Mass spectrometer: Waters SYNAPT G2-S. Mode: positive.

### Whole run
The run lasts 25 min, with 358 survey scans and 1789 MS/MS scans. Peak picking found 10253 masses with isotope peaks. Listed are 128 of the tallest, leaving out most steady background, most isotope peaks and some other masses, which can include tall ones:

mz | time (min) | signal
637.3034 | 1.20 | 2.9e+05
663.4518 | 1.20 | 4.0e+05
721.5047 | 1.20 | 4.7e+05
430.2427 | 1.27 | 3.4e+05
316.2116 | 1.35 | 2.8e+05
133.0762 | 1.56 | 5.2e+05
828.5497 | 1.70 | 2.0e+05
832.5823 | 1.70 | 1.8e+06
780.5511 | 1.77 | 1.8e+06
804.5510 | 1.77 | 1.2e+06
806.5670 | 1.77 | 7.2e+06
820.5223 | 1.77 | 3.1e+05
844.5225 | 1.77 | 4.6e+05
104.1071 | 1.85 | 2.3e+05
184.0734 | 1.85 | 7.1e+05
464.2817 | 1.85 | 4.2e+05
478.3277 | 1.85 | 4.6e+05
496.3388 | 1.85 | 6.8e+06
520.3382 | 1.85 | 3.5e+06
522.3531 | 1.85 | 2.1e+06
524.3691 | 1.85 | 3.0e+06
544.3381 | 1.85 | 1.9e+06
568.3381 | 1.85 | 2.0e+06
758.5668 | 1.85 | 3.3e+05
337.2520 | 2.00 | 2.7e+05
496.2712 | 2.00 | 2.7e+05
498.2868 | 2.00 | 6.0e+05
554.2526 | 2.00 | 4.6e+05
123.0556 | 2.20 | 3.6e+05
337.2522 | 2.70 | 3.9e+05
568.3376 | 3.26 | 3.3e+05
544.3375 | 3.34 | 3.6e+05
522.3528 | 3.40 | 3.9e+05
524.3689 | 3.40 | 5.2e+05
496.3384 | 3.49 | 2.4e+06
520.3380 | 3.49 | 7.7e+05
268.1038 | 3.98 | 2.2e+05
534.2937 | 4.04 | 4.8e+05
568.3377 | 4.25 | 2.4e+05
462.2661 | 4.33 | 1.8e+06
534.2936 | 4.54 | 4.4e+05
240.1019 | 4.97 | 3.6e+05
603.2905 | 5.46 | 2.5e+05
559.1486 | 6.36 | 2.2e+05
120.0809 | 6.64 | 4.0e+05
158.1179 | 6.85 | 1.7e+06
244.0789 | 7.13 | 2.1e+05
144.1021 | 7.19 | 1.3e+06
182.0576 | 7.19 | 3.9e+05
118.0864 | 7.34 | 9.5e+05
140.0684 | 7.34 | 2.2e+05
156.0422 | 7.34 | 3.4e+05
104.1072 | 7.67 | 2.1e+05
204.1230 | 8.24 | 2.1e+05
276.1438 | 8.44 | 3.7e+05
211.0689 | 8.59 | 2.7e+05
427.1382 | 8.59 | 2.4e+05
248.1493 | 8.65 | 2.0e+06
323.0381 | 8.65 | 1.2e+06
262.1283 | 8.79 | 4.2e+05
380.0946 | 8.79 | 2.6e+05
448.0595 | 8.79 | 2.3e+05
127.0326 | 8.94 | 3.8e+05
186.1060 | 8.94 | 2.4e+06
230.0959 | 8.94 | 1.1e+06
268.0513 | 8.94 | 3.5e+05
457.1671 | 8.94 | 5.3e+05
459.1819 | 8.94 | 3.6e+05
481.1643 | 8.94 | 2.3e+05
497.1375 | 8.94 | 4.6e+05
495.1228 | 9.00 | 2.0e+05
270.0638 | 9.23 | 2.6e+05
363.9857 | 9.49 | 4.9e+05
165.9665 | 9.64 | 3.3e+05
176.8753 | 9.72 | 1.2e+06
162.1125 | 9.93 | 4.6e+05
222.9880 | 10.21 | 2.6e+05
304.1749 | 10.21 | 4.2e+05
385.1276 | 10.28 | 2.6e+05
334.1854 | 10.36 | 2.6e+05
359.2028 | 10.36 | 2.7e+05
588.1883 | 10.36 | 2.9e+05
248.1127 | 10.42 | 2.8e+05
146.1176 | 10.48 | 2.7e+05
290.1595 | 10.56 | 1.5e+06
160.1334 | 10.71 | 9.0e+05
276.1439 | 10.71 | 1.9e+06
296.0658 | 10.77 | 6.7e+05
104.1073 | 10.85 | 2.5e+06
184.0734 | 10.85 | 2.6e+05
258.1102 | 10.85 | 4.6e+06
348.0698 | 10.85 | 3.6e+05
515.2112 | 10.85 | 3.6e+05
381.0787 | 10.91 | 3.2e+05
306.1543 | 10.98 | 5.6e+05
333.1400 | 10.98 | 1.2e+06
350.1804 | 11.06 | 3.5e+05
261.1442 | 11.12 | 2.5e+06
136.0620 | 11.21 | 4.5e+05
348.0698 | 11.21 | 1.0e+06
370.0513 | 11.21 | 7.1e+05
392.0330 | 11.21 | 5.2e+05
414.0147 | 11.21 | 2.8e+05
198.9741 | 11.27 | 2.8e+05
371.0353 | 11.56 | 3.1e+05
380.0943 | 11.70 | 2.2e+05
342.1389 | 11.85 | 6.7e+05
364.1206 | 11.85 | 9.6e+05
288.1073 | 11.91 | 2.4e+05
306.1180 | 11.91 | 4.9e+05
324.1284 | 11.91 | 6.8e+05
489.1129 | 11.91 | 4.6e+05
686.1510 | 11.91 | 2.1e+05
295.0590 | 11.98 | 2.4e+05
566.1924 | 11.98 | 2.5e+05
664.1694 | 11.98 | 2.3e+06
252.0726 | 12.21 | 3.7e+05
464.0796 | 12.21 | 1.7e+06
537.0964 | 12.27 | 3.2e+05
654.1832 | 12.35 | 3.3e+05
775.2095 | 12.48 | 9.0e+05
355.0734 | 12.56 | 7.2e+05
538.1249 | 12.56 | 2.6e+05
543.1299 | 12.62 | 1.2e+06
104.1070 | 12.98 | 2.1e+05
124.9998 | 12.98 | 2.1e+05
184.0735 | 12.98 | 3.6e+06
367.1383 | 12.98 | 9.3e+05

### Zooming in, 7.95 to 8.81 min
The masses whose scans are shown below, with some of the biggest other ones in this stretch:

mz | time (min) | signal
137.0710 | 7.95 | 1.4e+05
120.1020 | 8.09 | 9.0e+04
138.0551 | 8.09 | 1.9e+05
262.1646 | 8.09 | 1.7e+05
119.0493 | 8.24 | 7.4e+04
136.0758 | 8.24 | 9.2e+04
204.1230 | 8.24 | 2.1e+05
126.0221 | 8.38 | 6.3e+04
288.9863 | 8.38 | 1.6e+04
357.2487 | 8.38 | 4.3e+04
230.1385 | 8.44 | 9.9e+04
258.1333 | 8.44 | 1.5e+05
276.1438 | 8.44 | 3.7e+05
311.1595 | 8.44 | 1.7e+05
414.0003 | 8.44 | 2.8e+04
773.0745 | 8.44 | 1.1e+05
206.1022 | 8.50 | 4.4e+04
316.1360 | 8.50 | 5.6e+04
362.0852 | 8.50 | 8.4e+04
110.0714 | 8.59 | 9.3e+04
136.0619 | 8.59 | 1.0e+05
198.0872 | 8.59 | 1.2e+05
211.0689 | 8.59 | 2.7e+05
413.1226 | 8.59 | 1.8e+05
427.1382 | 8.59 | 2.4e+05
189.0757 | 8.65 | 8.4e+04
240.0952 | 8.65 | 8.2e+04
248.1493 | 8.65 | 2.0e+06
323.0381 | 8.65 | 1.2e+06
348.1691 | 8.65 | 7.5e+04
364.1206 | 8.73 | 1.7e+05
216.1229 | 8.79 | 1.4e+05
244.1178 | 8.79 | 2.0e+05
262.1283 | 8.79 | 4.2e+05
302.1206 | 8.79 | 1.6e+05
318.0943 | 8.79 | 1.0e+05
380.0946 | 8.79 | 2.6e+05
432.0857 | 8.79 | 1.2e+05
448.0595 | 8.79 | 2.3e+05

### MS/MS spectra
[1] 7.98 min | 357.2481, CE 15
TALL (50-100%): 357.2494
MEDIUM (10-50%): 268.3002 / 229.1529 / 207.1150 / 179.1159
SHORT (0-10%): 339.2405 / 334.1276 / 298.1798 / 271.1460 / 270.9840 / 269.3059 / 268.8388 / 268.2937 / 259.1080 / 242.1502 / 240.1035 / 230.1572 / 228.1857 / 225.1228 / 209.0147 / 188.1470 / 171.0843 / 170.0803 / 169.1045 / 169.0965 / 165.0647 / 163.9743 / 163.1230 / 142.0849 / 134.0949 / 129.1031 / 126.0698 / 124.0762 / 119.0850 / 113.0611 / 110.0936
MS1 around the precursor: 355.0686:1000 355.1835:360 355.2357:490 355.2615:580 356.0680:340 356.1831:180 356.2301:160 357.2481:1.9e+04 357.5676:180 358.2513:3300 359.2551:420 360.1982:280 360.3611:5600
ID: Small ions: 163.1230 C10H15N2+, 124.0762 C7H10NO+, 119.0850 C9H11+. No formula scored well. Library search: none.

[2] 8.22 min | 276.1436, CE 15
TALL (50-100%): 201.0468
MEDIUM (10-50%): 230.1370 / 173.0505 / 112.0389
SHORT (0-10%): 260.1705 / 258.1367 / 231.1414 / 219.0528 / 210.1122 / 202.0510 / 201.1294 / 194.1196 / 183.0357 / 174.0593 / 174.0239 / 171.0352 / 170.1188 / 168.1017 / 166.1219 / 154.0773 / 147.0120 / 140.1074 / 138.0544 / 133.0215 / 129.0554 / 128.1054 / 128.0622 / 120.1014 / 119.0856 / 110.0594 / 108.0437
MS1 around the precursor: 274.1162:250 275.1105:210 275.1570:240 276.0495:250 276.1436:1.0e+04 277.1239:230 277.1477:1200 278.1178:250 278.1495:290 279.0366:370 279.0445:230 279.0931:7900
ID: Tentative composition C12H22NO6+. The call may need more than this one scan. Some main peaks are unassigned, so the spectrum may be mixed.

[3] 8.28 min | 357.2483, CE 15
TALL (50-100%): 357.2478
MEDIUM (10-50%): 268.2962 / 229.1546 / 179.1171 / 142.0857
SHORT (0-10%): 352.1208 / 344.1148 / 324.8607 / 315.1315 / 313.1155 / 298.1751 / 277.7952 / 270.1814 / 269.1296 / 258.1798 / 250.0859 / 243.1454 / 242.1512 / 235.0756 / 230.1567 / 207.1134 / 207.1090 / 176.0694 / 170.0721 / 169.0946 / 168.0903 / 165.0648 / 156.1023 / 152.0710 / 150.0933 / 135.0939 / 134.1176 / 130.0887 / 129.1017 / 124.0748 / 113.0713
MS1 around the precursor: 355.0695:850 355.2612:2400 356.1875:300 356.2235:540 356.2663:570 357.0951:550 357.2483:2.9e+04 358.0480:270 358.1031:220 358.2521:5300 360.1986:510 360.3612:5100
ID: Losses from the precursor: C3H9N to 298.1751. Small ions: 156.1023 C8H14NO2+, 152.0710 C8H10NO2+, 134.1176 C6H16NO2+, 113.0713 C5H9N2O+. Ranked ion formulas (unconfirmed): C17H33N4O4+ 0.32. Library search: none.

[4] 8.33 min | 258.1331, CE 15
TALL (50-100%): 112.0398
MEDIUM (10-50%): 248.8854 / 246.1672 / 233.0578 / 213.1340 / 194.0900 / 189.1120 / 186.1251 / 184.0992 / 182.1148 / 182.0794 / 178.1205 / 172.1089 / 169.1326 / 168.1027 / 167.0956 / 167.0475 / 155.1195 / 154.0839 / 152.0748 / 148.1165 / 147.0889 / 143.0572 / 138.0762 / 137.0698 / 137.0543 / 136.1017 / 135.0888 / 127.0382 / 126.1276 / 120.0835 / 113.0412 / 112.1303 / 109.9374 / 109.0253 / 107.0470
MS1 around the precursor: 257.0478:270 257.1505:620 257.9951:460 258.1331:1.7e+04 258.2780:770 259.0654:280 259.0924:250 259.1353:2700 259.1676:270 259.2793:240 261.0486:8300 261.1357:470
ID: Tentative composition C12H20NO5+. Another ion of the same compound would help confirm this.

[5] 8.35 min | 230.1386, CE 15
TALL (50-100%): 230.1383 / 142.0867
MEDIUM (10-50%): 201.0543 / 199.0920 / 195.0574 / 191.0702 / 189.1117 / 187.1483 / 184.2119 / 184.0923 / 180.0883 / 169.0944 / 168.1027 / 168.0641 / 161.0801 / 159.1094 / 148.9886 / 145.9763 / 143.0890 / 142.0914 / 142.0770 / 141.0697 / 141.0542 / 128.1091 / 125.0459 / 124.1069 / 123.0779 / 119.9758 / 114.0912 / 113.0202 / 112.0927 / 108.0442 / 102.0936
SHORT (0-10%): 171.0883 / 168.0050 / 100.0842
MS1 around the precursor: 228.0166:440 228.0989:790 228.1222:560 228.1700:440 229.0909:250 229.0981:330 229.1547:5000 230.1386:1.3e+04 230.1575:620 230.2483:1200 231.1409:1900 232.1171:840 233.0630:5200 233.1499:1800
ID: Small ions: 168.1027 C9H14NO2+, 142.0867 C7H12NO2+. No formula scored well. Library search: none.

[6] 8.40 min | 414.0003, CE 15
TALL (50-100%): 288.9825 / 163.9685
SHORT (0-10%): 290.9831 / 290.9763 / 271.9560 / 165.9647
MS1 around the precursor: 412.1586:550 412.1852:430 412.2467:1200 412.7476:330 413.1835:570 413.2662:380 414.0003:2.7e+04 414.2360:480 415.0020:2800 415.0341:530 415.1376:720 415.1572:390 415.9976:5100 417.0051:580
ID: Reads as inorganic or metal-containing ion. Confidence 0.80.

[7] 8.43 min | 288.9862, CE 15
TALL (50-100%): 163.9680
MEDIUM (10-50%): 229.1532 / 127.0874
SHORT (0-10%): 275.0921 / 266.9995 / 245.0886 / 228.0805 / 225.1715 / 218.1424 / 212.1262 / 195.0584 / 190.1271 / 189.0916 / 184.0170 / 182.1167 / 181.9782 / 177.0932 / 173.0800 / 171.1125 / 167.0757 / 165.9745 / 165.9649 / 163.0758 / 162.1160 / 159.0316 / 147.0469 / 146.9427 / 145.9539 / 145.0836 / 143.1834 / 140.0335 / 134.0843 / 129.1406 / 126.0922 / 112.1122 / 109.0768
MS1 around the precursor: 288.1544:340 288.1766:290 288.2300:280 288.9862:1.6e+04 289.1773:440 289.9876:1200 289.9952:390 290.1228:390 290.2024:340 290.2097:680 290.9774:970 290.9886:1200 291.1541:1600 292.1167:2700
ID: Small ions: 140.0335 C6H6NO3+. No formula scored well. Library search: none.

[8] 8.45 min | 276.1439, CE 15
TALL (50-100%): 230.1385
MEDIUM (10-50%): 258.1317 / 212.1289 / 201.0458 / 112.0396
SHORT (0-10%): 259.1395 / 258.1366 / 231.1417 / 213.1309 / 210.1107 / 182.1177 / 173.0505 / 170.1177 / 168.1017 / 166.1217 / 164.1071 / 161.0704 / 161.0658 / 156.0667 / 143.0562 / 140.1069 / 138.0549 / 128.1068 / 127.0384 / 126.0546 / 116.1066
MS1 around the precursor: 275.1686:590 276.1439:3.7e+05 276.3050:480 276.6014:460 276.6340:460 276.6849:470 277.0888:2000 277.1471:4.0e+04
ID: Tentative composition C12H22NO6+. This scan alone may not settle the call. Confidence 0.85.
Peak formulas, by exact mass:
- 112.0396 = C5H6NO2+
- 116.1066 = C6H14NO+
- 126.0546 = C6H8NO2+
- 128.1068 = C7H14NO+
- 138.0549 = C7H8NO2+
- 140.1069 = C8H14NO+
- 168.1017 = C9H14NO2+
- 170.1177 = C9H16NO2+
- 182.1177 = C10H16NO2+
- 212.1289 = C11H18NO3+
- 230.1385 = C11H20NO4+

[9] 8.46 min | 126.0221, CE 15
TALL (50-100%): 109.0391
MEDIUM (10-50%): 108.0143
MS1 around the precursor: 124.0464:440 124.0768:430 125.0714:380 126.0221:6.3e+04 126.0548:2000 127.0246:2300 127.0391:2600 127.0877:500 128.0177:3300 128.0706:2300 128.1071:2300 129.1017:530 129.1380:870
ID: Tentative composition C2H8NO3S+. This scan alone may not settle the call. Some main peaks are unassigned, so the spectrum may be mixed.

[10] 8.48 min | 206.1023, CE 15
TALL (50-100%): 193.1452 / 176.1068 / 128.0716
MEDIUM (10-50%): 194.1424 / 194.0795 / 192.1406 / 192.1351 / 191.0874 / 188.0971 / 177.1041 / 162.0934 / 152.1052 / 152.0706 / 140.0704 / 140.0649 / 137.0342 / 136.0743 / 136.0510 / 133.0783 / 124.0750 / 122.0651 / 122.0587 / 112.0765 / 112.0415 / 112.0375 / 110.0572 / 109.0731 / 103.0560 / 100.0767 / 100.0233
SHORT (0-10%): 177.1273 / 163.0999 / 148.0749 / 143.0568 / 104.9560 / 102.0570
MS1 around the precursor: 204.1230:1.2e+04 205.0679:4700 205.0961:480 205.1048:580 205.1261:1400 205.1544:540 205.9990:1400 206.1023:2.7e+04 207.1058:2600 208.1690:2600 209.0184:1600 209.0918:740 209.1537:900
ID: Losses from the precursor: 3 H2O to 152.0706. Small ions: 112.0765 C6H10NO+. No formula scored well. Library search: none.

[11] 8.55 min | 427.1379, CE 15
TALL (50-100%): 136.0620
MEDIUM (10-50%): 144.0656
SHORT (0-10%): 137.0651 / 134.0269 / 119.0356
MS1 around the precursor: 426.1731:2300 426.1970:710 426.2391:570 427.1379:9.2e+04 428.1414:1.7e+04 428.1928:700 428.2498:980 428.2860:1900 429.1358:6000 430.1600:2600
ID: C16H23N6O6S+; most likely C16H22N6O6S as [M+H]+. No structure assigned. Confidence 0.98. Likely class: 5'-deoxyribonucleosides.
Peak formulas, by exact mass:
- 119.0356 = C5H3N4+
- 134.0269 = C4H8NO2S+
- 136.0620 = C5H6N5+
- 144.0656 = C6H10NO3+
Possible structures for C16H22N6O6S [M+H]+ (probability):
- CC(=O)NC(CCSCC1OC(n2cnc3c(N)ncnc32)C(O)C1O)C(=O)O (in silico): 0.21
- none of these: 0.79

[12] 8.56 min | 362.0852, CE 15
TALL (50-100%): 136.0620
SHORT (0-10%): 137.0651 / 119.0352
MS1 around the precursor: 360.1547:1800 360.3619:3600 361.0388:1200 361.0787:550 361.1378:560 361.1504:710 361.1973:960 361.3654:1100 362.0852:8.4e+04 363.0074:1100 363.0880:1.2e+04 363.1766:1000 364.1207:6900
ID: C11H17N5O7P+; most likely C11H16N5O7P as [M+H]+. No structure assigned. Confidence 0.74.
Peak formulas, by exact mass:
- 119.0352 = C5H3N4+
- 136.0620 = C5H6N5+
Possible structures for C11H16N5O7P [M+H]+ (probability):
- COP(=O)(O)OCC1OC(n2cnc3c(N)ncnc32)C(O)C1O: 0.07
- 2'-O-methyladenosine 5'-monophosphate, COC1C(O)C(COP(=O)(O)O)OC1n1cnc2c(N)ncnc21: 0.06
- Nc1ncnc2c1ncn2C1OC(C(O)CP(=O)(O)O)C(O)C1O: 0.03
- none of these: 0.84

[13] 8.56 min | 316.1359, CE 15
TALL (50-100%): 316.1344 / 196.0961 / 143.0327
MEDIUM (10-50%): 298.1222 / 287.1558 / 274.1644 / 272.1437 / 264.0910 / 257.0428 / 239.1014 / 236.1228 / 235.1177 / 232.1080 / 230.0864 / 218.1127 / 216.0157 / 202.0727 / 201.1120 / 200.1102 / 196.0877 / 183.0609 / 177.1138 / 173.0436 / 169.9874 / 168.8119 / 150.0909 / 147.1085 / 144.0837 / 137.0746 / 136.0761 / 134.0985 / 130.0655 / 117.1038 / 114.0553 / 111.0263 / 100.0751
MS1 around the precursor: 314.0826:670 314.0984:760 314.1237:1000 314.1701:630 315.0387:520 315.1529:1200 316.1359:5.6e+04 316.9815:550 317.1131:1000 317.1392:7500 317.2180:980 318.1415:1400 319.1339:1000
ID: Tentative composition C12H23NNaO7+. Another ion of the same compound would help confirm this.

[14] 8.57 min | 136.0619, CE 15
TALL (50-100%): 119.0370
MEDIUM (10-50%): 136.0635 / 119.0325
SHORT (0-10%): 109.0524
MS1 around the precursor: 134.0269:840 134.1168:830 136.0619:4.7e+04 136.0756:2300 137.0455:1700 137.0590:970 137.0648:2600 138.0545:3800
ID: Composition C5H6N5+; not identified further. This scan alone may not settle the call.

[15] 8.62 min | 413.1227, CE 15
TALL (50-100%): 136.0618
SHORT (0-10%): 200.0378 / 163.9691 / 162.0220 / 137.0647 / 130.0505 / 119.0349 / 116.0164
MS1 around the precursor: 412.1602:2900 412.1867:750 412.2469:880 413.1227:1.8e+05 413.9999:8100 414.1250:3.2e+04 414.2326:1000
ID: C15H21N6O6S+; most likely C15H20N6O6S as [M+H]+. No structure assigned. Confidence 0.98. Likely class: 5'-deoxyribonucleosides.
Peak formulas, by exact mass:
- 130.0505 = C5H8NO3+
- 136.0618 = C5H6N5+
- 162.0220 = C5H8NO3S+
Possible structures for C15H20N6O6S [M+H]+ (probability):
- CC(=O)NC(CSCC1OC(n2cnc3c(N)ncnc32)C(O)C1O)C(=O)O (in silico): 0.22
- none of these: 0.78

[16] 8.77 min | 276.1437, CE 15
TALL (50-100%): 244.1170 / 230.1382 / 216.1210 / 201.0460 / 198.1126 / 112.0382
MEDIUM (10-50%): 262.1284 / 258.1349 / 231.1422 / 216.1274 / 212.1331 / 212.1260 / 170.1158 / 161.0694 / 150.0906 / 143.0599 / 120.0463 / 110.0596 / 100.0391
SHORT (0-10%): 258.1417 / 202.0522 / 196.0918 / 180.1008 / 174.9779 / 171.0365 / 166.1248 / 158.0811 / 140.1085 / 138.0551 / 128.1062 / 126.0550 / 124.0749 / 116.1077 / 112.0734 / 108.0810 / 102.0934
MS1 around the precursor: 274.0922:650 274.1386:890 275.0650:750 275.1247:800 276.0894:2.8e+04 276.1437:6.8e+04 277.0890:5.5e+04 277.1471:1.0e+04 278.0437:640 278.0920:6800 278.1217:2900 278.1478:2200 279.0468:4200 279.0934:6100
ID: Tentative composition C12H22NO6+. The call may need more than this one scan.

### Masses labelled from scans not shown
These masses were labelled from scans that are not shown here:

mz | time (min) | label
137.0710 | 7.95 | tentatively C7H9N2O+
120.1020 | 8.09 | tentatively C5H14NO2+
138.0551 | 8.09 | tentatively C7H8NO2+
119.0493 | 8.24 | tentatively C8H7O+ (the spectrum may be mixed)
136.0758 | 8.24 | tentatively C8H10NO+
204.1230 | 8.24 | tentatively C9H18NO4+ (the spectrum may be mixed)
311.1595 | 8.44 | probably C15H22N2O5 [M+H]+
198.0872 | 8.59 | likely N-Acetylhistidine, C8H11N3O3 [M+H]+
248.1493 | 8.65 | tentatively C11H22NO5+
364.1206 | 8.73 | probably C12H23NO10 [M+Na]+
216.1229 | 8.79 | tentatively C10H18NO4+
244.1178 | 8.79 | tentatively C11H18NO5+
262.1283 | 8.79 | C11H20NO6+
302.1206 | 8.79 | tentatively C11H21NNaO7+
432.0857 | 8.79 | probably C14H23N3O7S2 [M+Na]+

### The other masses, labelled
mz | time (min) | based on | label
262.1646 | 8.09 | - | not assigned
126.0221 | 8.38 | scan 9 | tentatively C2H8NO3S+ (the spectrum may be mixed)
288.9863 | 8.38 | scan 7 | not assigned
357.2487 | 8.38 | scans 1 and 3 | not assigned
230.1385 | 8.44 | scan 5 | not assigned
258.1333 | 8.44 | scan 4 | tentatively C12H20NO5+
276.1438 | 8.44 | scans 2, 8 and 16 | tentatively C12H22NO6+ (the spectrum may be mixed)
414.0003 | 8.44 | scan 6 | probably an inorganic or metal-containing ion
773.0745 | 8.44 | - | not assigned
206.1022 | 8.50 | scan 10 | not assigned
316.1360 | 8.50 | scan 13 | tentatively C12H23NNaO7+
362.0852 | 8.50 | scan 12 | probably C11H16N5O7P [M+H]+
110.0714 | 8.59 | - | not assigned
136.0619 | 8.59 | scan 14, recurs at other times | probably C5H6N5+ (perhaps background, or a peak's tail)
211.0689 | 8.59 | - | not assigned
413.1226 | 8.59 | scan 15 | probably C15H20N6O6S [M+H]+
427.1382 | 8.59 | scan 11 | probably C16H22N6O6S [M+H]+
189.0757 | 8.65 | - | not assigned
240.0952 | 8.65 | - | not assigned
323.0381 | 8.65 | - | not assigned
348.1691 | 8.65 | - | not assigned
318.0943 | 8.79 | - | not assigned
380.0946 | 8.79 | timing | probably [M+K]+ of the molecule that gives 364.1206 (C12H23NO10)
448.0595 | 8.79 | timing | probably [M+K]+ of the molecule that gives 432.0857 (C14H23N3O7S2)

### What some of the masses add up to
- At 8.73 min, 2 masses probably come from one molecule, C12H23NO10: 364.1206 [M+Na]+ and 380.0946 [M+K]+.
- At 8.79 min, 2 masses probably come from one molecule, C14H23N3O7S2: 432.0857 [M+Na]+ and 448.0595 [M+K]+.